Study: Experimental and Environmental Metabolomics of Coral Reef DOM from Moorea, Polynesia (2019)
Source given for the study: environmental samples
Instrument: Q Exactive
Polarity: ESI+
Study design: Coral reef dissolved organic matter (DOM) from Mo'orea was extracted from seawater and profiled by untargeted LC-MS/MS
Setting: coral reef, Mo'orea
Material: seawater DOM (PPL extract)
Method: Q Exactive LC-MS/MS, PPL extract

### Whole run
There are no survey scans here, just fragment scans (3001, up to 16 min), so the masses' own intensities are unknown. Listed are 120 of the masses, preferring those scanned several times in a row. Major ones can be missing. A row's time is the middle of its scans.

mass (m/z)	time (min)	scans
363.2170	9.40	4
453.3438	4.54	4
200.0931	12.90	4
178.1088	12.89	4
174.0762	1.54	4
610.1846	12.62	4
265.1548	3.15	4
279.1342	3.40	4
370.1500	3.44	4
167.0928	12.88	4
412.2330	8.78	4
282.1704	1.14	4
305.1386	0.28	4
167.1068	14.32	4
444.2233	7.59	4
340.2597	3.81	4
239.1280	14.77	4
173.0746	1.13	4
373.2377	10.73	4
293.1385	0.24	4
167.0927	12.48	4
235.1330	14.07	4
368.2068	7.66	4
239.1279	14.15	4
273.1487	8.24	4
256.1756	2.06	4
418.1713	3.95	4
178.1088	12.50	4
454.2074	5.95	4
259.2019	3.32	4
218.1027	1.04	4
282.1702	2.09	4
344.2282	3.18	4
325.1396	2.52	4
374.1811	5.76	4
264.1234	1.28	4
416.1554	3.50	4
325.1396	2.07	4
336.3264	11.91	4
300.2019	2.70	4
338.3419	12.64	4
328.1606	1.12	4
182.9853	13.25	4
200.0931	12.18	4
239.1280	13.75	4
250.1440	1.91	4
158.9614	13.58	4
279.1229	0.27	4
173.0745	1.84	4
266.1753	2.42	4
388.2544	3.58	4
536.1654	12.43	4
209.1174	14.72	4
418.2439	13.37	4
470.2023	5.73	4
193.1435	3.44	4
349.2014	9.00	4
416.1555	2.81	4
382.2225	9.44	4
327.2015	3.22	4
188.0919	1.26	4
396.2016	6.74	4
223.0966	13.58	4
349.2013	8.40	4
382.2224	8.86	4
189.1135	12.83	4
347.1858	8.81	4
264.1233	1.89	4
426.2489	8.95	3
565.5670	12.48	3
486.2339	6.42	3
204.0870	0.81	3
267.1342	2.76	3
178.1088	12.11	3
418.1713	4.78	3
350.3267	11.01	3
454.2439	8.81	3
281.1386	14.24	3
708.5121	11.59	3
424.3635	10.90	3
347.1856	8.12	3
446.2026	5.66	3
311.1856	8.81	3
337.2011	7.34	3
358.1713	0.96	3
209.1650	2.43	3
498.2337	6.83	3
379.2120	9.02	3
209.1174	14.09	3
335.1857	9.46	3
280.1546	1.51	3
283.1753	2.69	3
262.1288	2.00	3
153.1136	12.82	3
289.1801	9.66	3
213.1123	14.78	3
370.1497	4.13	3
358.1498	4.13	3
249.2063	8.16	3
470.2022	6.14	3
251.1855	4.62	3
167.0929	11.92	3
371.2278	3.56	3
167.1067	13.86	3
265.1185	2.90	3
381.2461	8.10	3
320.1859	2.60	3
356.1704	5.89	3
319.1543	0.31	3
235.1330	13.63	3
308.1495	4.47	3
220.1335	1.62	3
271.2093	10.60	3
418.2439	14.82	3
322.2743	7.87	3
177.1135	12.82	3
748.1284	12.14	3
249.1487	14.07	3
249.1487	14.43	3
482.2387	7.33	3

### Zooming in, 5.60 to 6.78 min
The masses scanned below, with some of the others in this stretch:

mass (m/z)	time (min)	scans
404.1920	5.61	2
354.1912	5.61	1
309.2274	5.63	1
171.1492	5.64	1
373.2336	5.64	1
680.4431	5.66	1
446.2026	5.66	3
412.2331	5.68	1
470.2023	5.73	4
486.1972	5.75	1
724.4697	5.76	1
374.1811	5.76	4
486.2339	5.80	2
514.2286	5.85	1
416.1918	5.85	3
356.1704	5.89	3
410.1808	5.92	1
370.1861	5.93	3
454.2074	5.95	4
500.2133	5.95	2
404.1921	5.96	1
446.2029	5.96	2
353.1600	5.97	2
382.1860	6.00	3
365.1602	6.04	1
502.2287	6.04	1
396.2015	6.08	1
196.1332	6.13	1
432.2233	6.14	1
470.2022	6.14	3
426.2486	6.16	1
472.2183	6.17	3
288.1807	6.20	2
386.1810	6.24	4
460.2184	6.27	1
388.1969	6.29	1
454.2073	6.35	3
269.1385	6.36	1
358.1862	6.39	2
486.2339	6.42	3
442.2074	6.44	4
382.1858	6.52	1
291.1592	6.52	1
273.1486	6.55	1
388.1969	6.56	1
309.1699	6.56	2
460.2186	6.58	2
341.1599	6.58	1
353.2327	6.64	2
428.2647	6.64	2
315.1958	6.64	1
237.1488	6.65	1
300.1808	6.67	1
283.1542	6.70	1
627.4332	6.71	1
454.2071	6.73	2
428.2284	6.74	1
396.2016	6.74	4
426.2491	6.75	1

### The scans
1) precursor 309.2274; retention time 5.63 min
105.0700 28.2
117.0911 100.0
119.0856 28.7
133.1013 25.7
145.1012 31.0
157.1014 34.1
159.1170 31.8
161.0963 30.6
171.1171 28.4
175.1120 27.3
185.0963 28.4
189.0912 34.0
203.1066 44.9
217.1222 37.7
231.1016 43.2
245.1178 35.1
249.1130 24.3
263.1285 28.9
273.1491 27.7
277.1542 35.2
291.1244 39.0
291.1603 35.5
C15H33O6+; most likely C15H32O6 as [M+H]+. No structure assigned. Much of the strong signal is not assigned to this ion.

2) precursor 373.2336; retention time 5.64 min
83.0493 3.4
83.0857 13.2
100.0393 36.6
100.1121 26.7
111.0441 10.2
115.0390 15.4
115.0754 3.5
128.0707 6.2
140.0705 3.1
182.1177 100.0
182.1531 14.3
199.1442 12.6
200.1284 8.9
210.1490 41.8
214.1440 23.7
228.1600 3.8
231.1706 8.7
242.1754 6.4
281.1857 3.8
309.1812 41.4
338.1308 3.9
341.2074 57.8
Tentatively COC(=O)CCCC(=O)NCCCCCCNC(=O)CCCC(=O)OC or a related isomer (C18H32N2O6, [M+H]+). Estimated probability 0.51. Likely class: Fatty Acyls.
Assigned peaks:
- m/z 83.0857 C6H11+
- m/z 100.0393 C4H6NO2+
- m/z 100.1121 C6H14N+
- m/z 111.0441 C6H7O2+
- m/z 115.0390 C5H7O3+
- m/z 128.0707 C6H10NO2+
- m/z 182.1177 C10H16NO2+
- m/z 199.1442 C10H19N2O2+
- m/z 200.1284 C10H18NO3+
- m/z 210.1490 C12H20NO2+
- m/z 214.1440 C11H20NO3+
- m/z 231.1706 C11H23N2O3+
- m/z 242.1754 C13H24NO3+
- m/z 309.1812 C16H25N2O4+
- m/z 341.2074 C17H29N2O5+ (CH4O lost)

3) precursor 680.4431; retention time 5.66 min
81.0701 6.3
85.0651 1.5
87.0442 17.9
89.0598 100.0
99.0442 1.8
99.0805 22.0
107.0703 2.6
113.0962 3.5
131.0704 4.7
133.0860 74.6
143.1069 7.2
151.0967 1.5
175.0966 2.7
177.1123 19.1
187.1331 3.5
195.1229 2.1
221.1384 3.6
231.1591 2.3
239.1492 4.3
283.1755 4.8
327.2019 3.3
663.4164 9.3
Tentatively OCCOCCOCCOCCOCCOCCOCCCCOCCOCCOCCOCCOCCOCCOCCO or a related isomer (C30H62O15, [M+NH4]+). Estimated probability 0.52. Likely class: Organooxygen compounds.
Assigned peaks:
- m/z 81.0701 C6H9+
- m/z 87.0442 C4H7O2+
- m/z 89.0598 C4H9O2+
- m/z 99.0805 C6H11O+
- m/z 131.0704 C6H11O3+
- m/z 143.1069 C8H15O2+
- m/z 177.1123 C8H17O4+
- m/z 239.1492 C10H23O6+
- m/z 283.1755 C12H27O7+
- m/z 663.4164 C30H63O15+ (NH3 lost)

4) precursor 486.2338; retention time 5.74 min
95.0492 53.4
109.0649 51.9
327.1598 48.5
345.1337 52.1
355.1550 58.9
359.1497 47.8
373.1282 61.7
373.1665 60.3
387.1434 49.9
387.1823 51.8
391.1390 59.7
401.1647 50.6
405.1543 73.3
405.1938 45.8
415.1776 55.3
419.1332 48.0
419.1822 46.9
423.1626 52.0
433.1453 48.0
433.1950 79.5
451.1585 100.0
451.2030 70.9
Ion formula C23H36NO10+; adduct and structure open. Estimated probability 0.99.
Assigned peaks:
- m/z 95.0492 C6H7O+
- m/z 109.0649 C7H9O+
- m/z 327.1598 C20H23O4+
- m/z 355.1550 C21H23O5+
- m/z 359.1497 C20H23O6+
- m/z 373.1282 C20H21O7+
- m/z 387.1434 C21H23O7+
- m/z 391.1390 C20H23O8+
- m/z 405.1543 C21H25O8+
- m/z 433.1950 C19H31NO10+•

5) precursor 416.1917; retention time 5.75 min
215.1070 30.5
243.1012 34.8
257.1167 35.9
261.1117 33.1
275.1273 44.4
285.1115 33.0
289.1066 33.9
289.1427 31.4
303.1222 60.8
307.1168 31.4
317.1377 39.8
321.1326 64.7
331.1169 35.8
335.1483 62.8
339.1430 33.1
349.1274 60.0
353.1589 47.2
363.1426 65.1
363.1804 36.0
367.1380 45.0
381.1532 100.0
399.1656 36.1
C19H30NO9+; most likely C19H26O9 as [M+NH4]+. No structure assigned. Estimated probability 0.96.
Assigned peaks:
- m/z 215.1070 C14H15O2+
- m/z 257.1167 C16H17O3+
- m/z 275.1273 C16H19O4+
- m/z 285.1115 C17H17O4+
- m/z 289.1066 C16H17O5+
- m/z 303.1222 C17H19O5+
- m/z 317.1377 C18H21O5+
- m/z 321.1326 C17H21O6+
- m/z 331.1169 C18H19O6+
- m/z 335.1483 C18H23O6+
- m/z 349.1274 C18H21O7+
- m/z 353.1589 C18H25O7+ (CH5NO2 lost)
- m/z 367.1380 C18H23O8+
- m/z 399.1656 C19H27O9+ (NH3 lost)

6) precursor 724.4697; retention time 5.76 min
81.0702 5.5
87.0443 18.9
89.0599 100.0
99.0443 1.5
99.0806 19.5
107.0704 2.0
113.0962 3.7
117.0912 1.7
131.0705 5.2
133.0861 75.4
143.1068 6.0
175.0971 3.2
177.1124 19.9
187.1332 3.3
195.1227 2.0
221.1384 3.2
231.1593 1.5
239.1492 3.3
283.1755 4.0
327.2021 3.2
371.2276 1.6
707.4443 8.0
C32H70NO16+; most likely C32H66O16 as [M+NH4]+. No structure assigned. Estimated probability 0.80. Likely class: Organooxygen compounds.
Assigned peaks:
- m/z 81.0702 C6H9+
- m/z 87.0443 C4H7O2+
- m/z 89.0599 C4H9O2+
- m/z 99.0806 C6H11O+
- m/z 131.0705 C6H11O3+
- m/z 143.1068 C8H15O2+
- m/z 177.1124 C8H17O4+
- m/z 283.1755 C12H27O7+
- m/z 707.4443 C32H67O16+ (NH3 lost)

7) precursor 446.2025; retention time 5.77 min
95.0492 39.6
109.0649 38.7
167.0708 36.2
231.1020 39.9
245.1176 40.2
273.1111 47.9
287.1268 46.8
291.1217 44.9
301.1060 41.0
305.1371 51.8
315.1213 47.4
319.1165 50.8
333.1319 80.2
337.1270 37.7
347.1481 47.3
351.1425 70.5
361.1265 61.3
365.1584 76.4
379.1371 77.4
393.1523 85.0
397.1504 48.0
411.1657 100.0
C20H32NO10+; most likely C20H28O10 as [M+NH4]+. No structure assigned.

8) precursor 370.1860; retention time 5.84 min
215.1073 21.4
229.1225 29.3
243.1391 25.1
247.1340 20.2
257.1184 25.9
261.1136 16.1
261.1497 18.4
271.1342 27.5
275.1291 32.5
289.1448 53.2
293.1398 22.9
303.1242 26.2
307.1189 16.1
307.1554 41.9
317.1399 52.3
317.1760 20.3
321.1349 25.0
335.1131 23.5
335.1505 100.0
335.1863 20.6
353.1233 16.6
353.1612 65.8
C18H28NO7+; most likely C18H24O7 as [M+NH4]+. No structure assigned. Estimated probability 0.96.
Assigned peaks:
- m/z 229.1225 C15H17O2+
- m/z 243.1391 C16H19O2+
- m/z 247.1340 C15H19O3+
- m/z 257.1184 C16H17O3+
- m/z 261.1497 C16H21O3+
- m/z 271.1342 C17H19O3+
- m/z 275.1291 C16H19O4+
- m/z 307.1189 C16H19O6+
- m/z 307.1554 C17H23O5+ (CH5NO2 lost)

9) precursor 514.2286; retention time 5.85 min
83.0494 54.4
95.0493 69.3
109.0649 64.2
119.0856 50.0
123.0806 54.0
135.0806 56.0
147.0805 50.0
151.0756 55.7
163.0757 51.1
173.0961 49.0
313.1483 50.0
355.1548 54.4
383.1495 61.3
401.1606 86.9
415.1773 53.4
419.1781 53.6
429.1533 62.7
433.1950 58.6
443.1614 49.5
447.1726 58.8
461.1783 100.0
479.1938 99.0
Ion formula C24H36NO11+; adduct and structure open. Estimated probability 0.99.
Assigned peaks:
- m/z 83.0494 C5H7O+
- m/z 95.0493 C6H7O+
- m/z 109.0649 C7H9O+
- m/z 119.0856 C9H11+
- m/z 123.0806 C8H11O+
- m/z 135.0806 C9H11O+
- m/z 147.0805 C10H11O+
- m/z 151.0756 C9H11O2+
- m/z 163.0757 C10H11O2+
- m/z 173.0961 C12H13O+
- m/z 355.1548 C21H23O5+
- m/z 383.1495 C22H23O6+
- m/z 401.1606 C22H25O7+
- m/z 419.1781 C18H29NO10+•
- m/z 433.1950 C19H31NO10+•
- m/z 447.1726 C19H29NO11+•

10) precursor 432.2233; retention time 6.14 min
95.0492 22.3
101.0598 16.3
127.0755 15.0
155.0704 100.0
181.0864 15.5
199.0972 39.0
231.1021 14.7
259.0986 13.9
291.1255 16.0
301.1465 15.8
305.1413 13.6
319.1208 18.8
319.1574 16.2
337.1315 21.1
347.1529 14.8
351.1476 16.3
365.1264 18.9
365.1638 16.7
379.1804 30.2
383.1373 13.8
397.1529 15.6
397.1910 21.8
Ion formula probably C20H34NO9+. Estimated probability 0.54.
Assigned peaks:
- m/z 95.0492 C6H7O+
- m/z 101.0598 C5H9O2+
- m/z 127.0755 C7H11O2+
- m/z 155.0704 C8H11O3+
- m/z 181.0864 C10H13O3+
- m/z 199.0972 C10H15O4+
- m/z 231.1021 C14H15O3+

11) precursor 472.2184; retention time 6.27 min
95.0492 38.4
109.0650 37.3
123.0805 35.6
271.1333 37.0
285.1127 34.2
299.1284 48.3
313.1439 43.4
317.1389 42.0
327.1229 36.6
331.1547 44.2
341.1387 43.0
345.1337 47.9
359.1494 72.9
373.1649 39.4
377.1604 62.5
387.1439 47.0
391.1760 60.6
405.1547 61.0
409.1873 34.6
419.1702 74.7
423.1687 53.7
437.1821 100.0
C22H34NO10+; most likely C22H30O10 as [M+NH4]+. No structure assigned. Estimated probability 0.97.
Assigned peaks:
- m/z 95.0492 C6H7O+
- m/z 109.0650 C7H9O+
- m/z 123.0805 C8H11O+
- m/z 313.1439 C19H21O4+
- m/z 327.1229 C19H19O5+
- m/z 331.1547 C19H23O5+
- m/z 341.1387 C20H21O5+
- m/z 345.1337 C19H21O6+
- m/z 359.1494 C20H23O6+
- m/z 373.1649 C21H25O6+
- m/z 377.1604 C20H25O7+
- m/z 387.1439 C21H23O7+
- m/z 391.1760 C21H27O7+
- m/z 405.1547 C21H25O8+
- m/z 409.1873 C21H29O8+ (CH5NO2 lost)
- m/z 419.1702 C22H27O8+ (2 H2O + NH3 lost)
- m/z 437.1821 C22H29O9+ (H2O + NH3 lost)

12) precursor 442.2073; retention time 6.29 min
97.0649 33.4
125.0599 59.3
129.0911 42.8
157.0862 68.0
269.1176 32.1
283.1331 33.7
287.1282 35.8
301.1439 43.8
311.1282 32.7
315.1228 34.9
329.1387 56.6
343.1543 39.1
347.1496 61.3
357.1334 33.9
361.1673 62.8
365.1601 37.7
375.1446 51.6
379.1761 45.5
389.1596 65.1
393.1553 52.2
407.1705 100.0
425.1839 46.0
C21H32NO9+; most likely C21H28O9 as [M+NH4]+. No structure assigned. Estimated probability 0.98.
Assigned peaks:
- m/z 97.0649 C6H9O+
- m/z 125.0599 C7H9O2+
- m/z 129.0911 C7H13O2+
- m/z 157.0862 C8H13O3+
- m/z 283.1331 C18H19O3+
- m/z 301.1439 C18H21O4+
- m/z 311.1282 C19H19O4+
- m/z 315.1228 C18H19O5+
- m/z 329.1387 C19H21O5+
- m/z 343.1543 C20H23O5+
- m/z 347.1496 C19H23O6+
- m/z 357.1334 C20H21O6+
- m/z 365.1601 C19H25O7+ (C2H7NO2 lost)
- m/z 375.1446 C20H23O7+
- m/z 379.1761 C20H27O7+ (CH5NO2 lost)
- m/z 389.1596 C21H25O7+ (2 H2O + NH3 lost)
- m/z 393.1553 C20H25O8+
- m/z 407.1705 C21H27O8+ (H2O + NH3 lost)

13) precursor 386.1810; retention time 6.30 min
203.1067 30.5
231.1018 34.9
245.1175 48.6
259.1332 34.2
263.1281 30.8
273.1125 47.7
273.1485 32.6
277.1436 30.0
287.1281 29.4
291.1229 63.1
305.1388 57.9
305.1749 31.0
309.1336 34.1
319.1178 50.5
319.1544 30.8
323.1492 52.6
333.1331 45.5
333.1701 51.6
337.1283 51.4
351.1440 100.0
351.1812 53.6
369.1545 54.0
C18H28NO8+; most likely C18H24O8 as [M+NH4]+. No structure assigned. Estimated probability 0.99.
Assigned peaks:
- m/z 203.1067 C13H15O2+
- m/z 245.1175 C15H17O3+
- m/z 259.1332 C16H19O3+
- m/z 263.1281 C15H19O4+
- m/z 273.1125 C16H17O4+
- m/z 273.1485 C17H21O3+
- m/z 277.1436 C16H21O4+
- m/z 287.1281 C17H19O4+
- m/z 291.1229 C16H19O5+
- m/z 305.1388 C17H21O5+
- m/z 309.1336 C16H21O6+ (C2H7NO2 lost)
- m/z 319.1178 C17H19O6+
- m/z 323.1492 C17H23O6+ (CH5NO2 lost)
- m/z 333.1331 C18H21O6+ (2 H2O + NH3 lost)
- m/z 337.1283 C17H21O7+
- m/z 351.1440 C18H23O7+ (H2O + NH3 lost)
- m/z 369.1545 C18H25O8+ (NH3 lost)

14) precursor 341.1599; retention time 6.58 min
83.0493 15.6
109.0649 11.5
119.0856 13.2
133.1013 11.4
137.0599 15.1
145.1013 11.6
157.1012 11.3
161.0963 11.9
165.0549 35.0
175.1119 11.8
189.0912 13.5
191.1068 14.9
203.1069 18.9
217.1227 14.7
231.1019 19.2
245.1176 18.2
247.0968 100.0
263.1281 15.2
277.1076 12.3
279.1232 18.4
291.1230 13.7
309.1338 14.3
C17H25O7+; most likely C17H24O7 as [M+H]+. No structure assigned. Estimated probability 0.97.
Assigned peaks:
- m/z 83.0493 C5H7O+
- m/z 109.0649 C7H9O+
- m/z 119.0856 C9H11+
- m/z 137.0599 C8H9O2+
- m/z 157.1012 C12H13+
- m/z 161.0963 C11H13O+
- m/z 165.0549 C9H9O3+
- m/z 175.1119 C12H15O+
- m/z 189.0912 C12H13O2+
- m/z 191.1068 C12H15O2+
- m/z 203.1069 C13H15O2+
- m/z 217.1227 C14H17O2+
- m/z 231.1019 C14H15O3+
- m/z 245.1176 C15H17O3+
- m/z 247.0968 C14H15O4+
- m/z 263.1281 C15H19O4+ (C2H6O3 lost)
- m/z 277.1076 C15H17O5+
- m/z 279.1232 C15H19O5+ (C2H6O2 lost)
- m/z 291.1230 C16H19O5+
- m/z 309.1338 C16H21O6+ (CH4O lost)

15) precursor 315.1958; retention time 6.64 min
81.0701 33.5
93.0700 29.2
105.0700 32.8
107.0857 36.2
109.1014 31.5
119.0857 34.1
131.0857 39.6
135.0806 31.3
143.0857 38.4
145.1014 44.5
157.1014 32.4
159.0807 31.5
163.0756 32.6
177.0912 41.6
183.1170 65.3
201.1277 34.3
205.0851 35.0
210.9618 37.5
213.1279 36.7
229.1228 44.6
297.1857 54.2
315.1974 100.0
Ion formula C20H27O3+; adduct and structure open. Estimated probability 1.00.
Assigned peaks:
- m/z 81.0701 C6H9+
- m/z 93.0700 C7H9+
- m/z 105.0700 C8H9+
- m/z 107.0857 C8H11+
- m/z 109.1014 C8H13+
- m/z 119.0857 C9H11+
- m/z 131.0857 C10H11+
- m/z 135.0806 C9H11O+
- m/z 143.0857 C11H11+
- m/z 157.1014 C12H13+
- m/z 159.0807 C11H11O+
- m/z 163.0756 C10H11O2+
- m/z 177.0912 C11H13O2+
- m/z 183.1170 C14H15+
- m/z 201.1277 C14H17O+
- m/z 213.1279 C15H17O+
- m/z 229.1228 C15H17O2+ (C5H10O lost)
- m/z 297.1857 C20H25O2+ (H2O lost)
- m/z 315.1974 precursor

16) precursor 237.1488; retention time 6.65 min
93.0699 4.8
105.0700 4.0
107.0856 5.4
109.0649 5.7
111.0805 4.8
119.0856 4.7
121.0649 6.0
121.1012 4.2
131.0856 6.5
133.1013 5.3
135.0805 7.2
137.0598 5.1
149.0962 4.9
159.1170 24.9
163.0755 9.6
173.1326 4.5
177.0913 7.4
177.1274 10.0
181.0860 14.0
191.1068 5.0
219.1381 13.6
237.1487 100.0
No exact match. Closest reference: parthenolide, C=C1C(=O)OC2C1CCC(C)=CCCC1(C)OC21 ([M+H]+ 249.1485), shifted by -12.0000 (-C). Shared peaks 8, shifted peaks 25. So [M+H]+ of C14H20O3. The formula is firmer than the structure.
Assigned peaks:
- m/z 93.0699 C7H9+
- m/z 105.0700 C8H9+
- m/z 107.0856 C8H11+
- m/z 109.0649 C7H9O+
- m/z 111.0805 C7H11O+
- m/z 119.0856 C9H11+
- m/z 121.0649 C8H9O+
- m/z 121.1012 C9H13+
- m/z 131.0856 C10H11+
- m/z 135.0805 C9H11O+
- m/z 137.0598 C8H9O2+
- m/z 149.0962 C10H13O+ (C4H8O2 lost)
- m/z 159.1170 C12H15+ (C2H6O3 lost)
- m/z 163.0755 C10H11O2+ (C4H10O lost)
- m/z 173.1326 C13H17+ (CH2O2 + H2O lost)
- m/z 177.0913 C11H13O2+ (C3H8O lost)
- m/z 177.1274 C12H17O+ (C2H4O2 lost)
- m/z 191.1068 C12H15O2+ (C2H6O lost)
- m/z 219.1381 C14H19O2+ (H2O lost)
- m/z 237.1487 precursor

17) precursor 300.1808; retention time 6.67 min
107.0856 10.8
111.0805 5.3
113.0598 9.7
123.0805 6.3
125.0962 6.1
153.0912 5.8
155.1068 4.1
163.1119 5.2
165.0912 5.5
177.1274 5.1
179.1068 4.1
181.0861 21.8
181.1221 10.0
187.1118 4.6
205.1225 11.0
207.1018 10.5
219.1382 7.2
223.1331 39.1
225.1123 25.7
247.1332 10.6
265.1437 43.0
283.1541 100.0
C15H26NO5+; most likely C15H22O5 as [M+NH4]+. No structure assigned. Estimated probability 0.99.
Assigned peaks:
- m/z 107.0856 C8H11+
- m/z 111.0805 C7H11O+
- m/z 113.0598 C6H9O2+
- m/z 123.0805 C8H11O+
- m/z 125.0962 C8H13O+
- m/z 153.0912 C9H13O2+
- m/z 155.1068 C9H15O2+
- m/z 163.1119 C11H15O+
- m/z 165.0912 C10H13O2+
- m/z 177.1274 C12H17O+
- m/z 179.1068 C11H15O2+
- m/z 181.0861 C10H13O3+
- m/z 181.1221 C11H17O2+
- m/z 187.1118 C13H15O+
- m/z 205.1225 C13H17O2+
- m/z 207.1018 C12H15O3+
- m/z 219.1382 C14H19O2+
- m/z 223.1331 C13H19O3+ (C2H7NO2 lost)
- m/z 225.1123 C12H17O4+ (C3H9NO lost)
- m/z 247.1332 C15H19O3+ (2 H2O + NH3 lost)
- m/z 265.1437 C15H21O4+ (H2O + NH3 lost)
- m/z 283.1541 C15H23O5+ (NH3 lost)

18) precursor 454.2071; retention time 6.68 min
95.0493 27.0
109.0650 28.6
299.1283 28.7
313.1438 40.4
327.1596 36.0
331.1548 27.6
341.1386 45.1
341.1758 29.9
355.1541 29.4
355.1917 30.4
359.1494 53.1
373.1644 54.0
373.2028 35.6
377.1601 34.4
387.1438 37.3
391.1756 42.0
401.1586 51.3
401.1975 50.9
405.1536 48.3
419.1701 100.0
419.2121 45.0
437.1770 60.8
C22H32NO9+; most likely C22H28O9 as [M+NH4]+. No structure assigned. Estimated probability 0.97.
Assigned peaks:
- m/z 95.0493 C6H7O+
- m/z 109.0650 C7H9O+
- m/z 313.1438 C19H21O4+
- m/z 327.1596 C20H23O4+
- m/z 331.1548 C19H23O5+
- m/z 341.1386 C20H21O5+
- m/z 341.1758 C21H25O4+
- m/z 355.1541 C21H23O5+
- m/z 359.1494 C20H23O6+
- m/z 373.1644 C21H25O6+
- m/z 377.1601 C20H25O7+ (C2H7NO2 lost)
- m/z 387.1438 C21H23O7+
- m/z 391.1756 C21H27O7+ (CH5NO2 lost)
- m/z 401.1586 C22H25O7+ (2 H2O + NH3 lost)
- m/z 405.1536 C21H25O8+
- m/z 419.1701 C22H27O8+ (H2O + NH3 lost)

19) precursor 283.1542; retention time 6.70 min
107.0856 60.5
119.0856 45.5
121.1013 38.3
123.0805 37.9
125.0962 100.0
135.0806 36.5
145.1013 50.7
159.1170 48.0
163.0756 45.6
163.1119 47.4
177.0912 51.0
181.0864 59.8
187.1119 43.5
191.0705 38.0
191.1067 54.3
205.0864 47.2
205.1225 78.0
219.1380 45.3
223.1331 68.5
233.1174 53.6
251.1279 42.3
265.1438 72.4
Elutes with scan 17, and the two masses fit one molecule, C15H22O5, as [M+NH4]+ there and [M+H]+ here. So this ion is probably C15H23O5+.
Assigned peaks:
- m/z 107.0856 C8H11+
- m/z 119.0856 C9H11+
- m/z 121.1013 C9H13+
- m/z 123.0805 C8H11O+
- m/z 125.0962 C8H13O+
- m/z 135.0806 C9H11O+
- m/z 159.1170 C12H15+
- m/z 163.0756 C10H11O2+
- m/z 163.1119 C11H15O+
- m/z 177.0912 C11H13O2+
- m/z 181.0864 C10H13O3+
- m/z 187.1119 C13H15O+
- m/z 191.1067 C12H15O2+ (C3H8O3 lost)
- m/z 205.0864 C12H13O3+
- m/z 205.1225 C13H17O2+ (C2H6O3 lost)
- m/z 219.1380 C14H19O2+ (CH2O2 + H2O lost)
- m/z 223.1331 C13H19O3+ (C2H4O2 lost)
- m/z 233.1174 C14H17O3+
- m/z 251.1279 C14H19O4+ (CH4O lost)
- m/z 265.1438 C15H21O4+ (H2O lost)

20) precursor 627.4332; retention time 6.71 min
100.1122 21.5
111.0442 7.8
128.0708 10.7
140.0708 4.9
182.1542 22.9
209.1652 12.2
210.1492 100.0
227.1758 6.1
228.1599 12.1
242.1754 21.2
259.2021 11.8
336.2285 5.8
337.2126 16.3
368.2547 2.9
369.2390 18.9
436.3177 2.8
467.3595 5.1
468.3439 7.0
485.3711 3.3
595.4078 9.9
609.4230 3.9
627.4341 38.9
C32H59N4O8+; most likely C32H58N4O8 as [M+H]+. No structure assigned. Estimated probability 0.99. Likely class: Fatty Acyls.
Assigned peaks:
- m/z 100.1122 C6H14N+
- m/z 111.0442 C6H7O2+
- m/z 128.0708 C6H10NO2+
- m/z 140.0708 C7H10NO2+
- m/z 182.1542 C11H20NO+
- m/z 209.1652 C12H21N2O+
- m/z 210.1492 C12H20NO2+
- m/z 227.1758 C12H23N2O2+
- m/z 228.1599 C12H22NO3+
- m/z 242.1754 C13H24NO3+
- m/z 259.2021 C13H27N2O3+
- m/z 336.2285 C18H30N3O3+
- m/z 337.2126 C18H29N2O4+
- m/z 369.2390 C19H33N2O5+
- m/z 468.3439 C25H46N3O5+
- m/z 595.4078 C31H55N4O7+ (CH4O lost)
- m/z 627.4341 precursor

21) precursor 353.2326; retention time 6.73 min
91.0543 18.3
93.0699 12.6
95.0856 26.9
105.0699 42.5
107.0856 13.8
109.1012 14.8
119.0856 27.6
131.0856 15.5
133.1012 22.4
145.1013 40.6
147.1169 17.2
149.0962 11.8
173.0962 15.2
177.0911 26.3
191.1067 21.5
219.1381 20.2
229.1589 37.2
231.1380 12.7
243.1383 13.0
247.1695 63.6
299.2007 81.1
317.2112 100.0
C20H33O5+; most likely C20H32O5 as [M+H]+. No structure assigned. Estimated probability 0.94.
Assigned peaks:
- m/z 91.0543 C7H7+
- m/z 93.0699 C7H9+
- m/z 95.0856 C7H11+
- m/z 105.0699 C8H9+
- m/z 107.0856 C8H11+
- m/z 109.1012 C8H13+
- m/z 119.0856 C9H11+
- m/z 131.0856 C10H11+
- m/z 147.1169 C11H15+
- m/z 149.0962 C10H13O+
- m/z 173.0962 C12H13O+
- m/z 177.0911 C11H13O2+
- m/z 191.1067 C12H15O2+
- m/z 219.1381 C14H19O2+
- m/z 247.1695 C16H23O2+
- m/z 299.2007 C20H27O2+ (3 H2O lost)
- m/z 317.2112 C20H29O3+ (2 H2O lost)

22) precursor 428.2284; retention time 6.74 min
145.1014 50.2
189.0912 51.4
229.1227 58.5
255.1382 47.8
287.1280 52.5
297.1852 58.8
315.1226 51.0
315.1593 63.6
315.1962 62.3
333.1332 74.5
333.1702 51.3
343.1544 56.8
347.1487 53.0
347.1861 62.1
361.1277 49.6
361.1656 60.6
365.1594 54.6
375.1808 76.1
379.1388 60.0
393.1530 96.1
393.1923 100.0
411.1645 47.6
Ion formula C21H34NO8+; adduct and structure open. Estimated probability 0.99.
Assigned peaks:
- m/z 189.0912 C12H13O2+
- m/z 229.1227 C15H17O2+
- m/z 297.1852 C20H25O2+
- m/z 315.1226 C18H19O5+
- m/z 315.1593 C19H23O4+
- m/z 315.1962 C20H27O3+
- m/z 333.1332 C18H21O6+
- m/z 333.1702 C19H25O5+
- m/z 343.1544 C20H23O5+
- m/z 347.1487 C19H23O6+
- m/z 347.1861 C20H27O5+
- m/z 361.1656 C20H25O6+
- m/z 365.1594 C19H25O7+
- m/z 375.1808 C21H27O6+ (2 H2O + NH3 lost)
- m/z 393.1923 C21H29O7+ (H2O + NH3 lost)

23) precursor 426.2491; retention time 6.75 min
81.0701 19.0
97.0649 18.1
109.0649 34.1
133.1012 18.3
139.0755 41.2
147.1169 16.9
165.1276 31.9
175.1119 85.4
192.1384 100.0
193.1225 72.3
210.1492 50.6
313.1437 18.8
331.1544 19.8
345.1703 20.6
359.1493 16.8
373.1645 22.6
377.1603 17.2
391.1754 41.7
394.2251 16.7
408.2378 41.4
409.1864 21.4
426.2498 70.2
Ion formula C22H36NO7+; adduct and structure open. Estimated probability 0.99.
Assigned peaks:
- m/z 81.0701 C6H9+
- m/z 97.0649 C6H9O+
- m/z 109.0649 C7H9O+
- m/z 139.0755 C8H11O2+
- m/z 147.1169 C11H15+
- m/z 165.1276 C11H17O+
- m/z 175.1119 C12H15O+
- m/z 192.1384 C12H18NO+
- m/z 193.1225 C12H17O2+
- m/z 210.1492 C12H20NO2+
- m/z 313.1437 C19H21O4+
- m/z 331.1544 C19H23O5+
- m/z 345.1703 C20H25O5+
- m/z 408.2378 C22H34NO6+ (H2O lost)
- m/z 426.2498 precursor

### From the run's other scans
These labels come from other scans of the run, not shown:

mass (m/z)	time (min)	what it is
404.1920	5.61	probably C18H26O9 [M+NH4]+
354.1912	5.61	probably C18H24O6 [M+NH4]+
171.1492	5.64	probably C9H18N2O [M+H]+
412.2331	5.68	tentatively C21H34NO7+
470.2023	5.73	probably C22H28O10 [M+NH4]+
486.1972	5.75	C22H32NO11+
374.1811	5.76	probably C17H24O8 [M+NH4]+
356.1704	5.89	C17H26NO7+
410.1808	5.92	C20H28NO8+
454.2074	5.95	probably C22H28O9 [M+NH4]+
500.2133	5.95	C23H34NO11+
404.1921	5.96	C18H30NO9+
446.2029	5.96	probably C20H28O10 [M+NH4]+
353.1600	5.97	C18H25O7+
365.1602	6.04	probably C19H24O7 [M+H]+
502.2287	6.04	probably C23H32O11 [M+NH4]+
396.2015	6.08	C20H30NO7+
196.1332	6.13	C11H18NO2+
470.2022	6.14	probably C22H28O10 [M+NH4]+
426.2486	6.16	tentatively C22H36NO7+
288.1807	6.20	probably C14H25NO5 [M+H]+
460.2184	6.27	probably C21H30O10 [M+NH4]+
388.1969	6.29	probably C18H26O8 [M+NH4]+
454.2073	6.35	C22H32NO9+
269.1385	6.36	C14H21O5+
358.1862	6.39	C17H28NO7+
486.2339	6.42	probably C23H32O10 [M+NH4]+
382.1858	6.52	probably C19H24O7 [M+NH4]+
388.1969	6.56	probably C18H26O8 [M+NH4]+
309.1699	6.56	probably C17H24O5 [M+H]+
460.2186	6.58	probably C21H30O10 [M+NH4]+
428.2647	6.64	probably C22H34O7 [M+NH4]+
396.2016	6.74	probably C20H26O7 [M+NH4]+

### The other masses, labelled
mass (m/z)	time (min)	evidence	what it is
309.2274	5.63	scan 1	probably C15H32O6 [M+H]+ (the spectrum may be mixed)
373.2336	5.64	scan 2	tentatively COC(=O)CCCC(=O)NCCCCCCNC(=O)CCCC(=O)OC or an isomer, C18H32N2O6 [M+H]+, usually a lab contaminant
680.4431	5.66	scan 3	tentatively OCCOCCOCCOCCOCCOCCOCCCCOCCOCCOCCOCCOCCOCCOCCO or an isomer, C30H62O15 [M+NH4]+, usually a lab contaminant
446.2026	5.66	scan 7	probably C20H28O10 [M+NH4]+
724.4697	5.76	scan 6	probably C32H66O16 [M+NH4]+, in a PEG-type series, so probably a contaminant
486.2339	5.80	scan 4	C23H36NO10+
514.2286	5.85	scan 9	C24H36NO11+
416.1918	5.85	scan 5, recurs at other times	probably C19H26O9 [M+NH4]+ (perhaps background, or a peak's tail)
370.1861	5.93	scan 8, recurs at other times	probably C18H24O7 [M+NH4]+ (perhaps background, or a peak's tail)
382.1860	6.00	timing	probably [M+NH4]+ of the molecule that gives 365.1602 (C19H24O7)
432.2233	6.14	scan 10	tentatively C20H34NO9+
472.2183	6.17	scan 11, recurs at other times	probably C22H30O10 [M+NH4]+ (perhaps background, or a peak's tail)
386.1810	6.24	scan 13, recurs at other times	probably C18H24O8 [M+NH4]+ (perhaps background, or a peak's tail)
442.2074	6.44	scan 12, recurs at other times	probably C21H28O9 [M+NH4]+ (perhaps background, or a peak's tail)
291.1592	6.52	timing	probably [M+H-H2O]+ of the molecule that gives 309.1699 (C17H24O5)
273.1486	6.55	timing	probably [M+H-2H2O]+ of the molecule that gives 309.1699 (C17H24O5)
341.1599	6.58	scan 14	probably C17H24O7 [M+H]+
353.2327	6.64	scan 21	probably C20H32O5 [M+H]+
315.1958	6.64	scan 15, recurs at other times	C20H27O3+ (perhaps background, or a peak's tail)
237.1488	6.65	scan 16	probably C14H20O3 [M+H]+
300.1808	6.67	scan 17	probably C15H22O5 [M+NH4]+
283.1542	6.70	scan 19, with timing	probably [M+H]+ of the molecule that gives 300.1808 (C15H22O5)
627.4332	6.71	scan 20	probably C32H58N4O8 [M+H]+
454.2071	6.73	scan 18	probably C22H28O9 [M+NH4]+
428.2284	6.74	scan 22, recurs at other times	C21H34NO8+ (perhaps background, or a peak's tail)
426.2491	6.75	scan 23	C22H36NO7+

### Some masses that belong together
- At 6.04 min, 2 masses probably come from one molecule, C19H24O7: 365.1602 [M+H]+ and 382.1860 [M+NH4]+.
- At 6.56 min, 3 masses probably come from one molecule, C17H24O5: 309.1699 [M+H]+, 291.1592 [M+H-H2O]+ and 273.1486 [M+H-2H2O]+.
- At 6.67 min, 2 masses probably come from one molecule, C15H22O5: 300.1808 [M+NH4]+ and 283.1542 [M+H]+.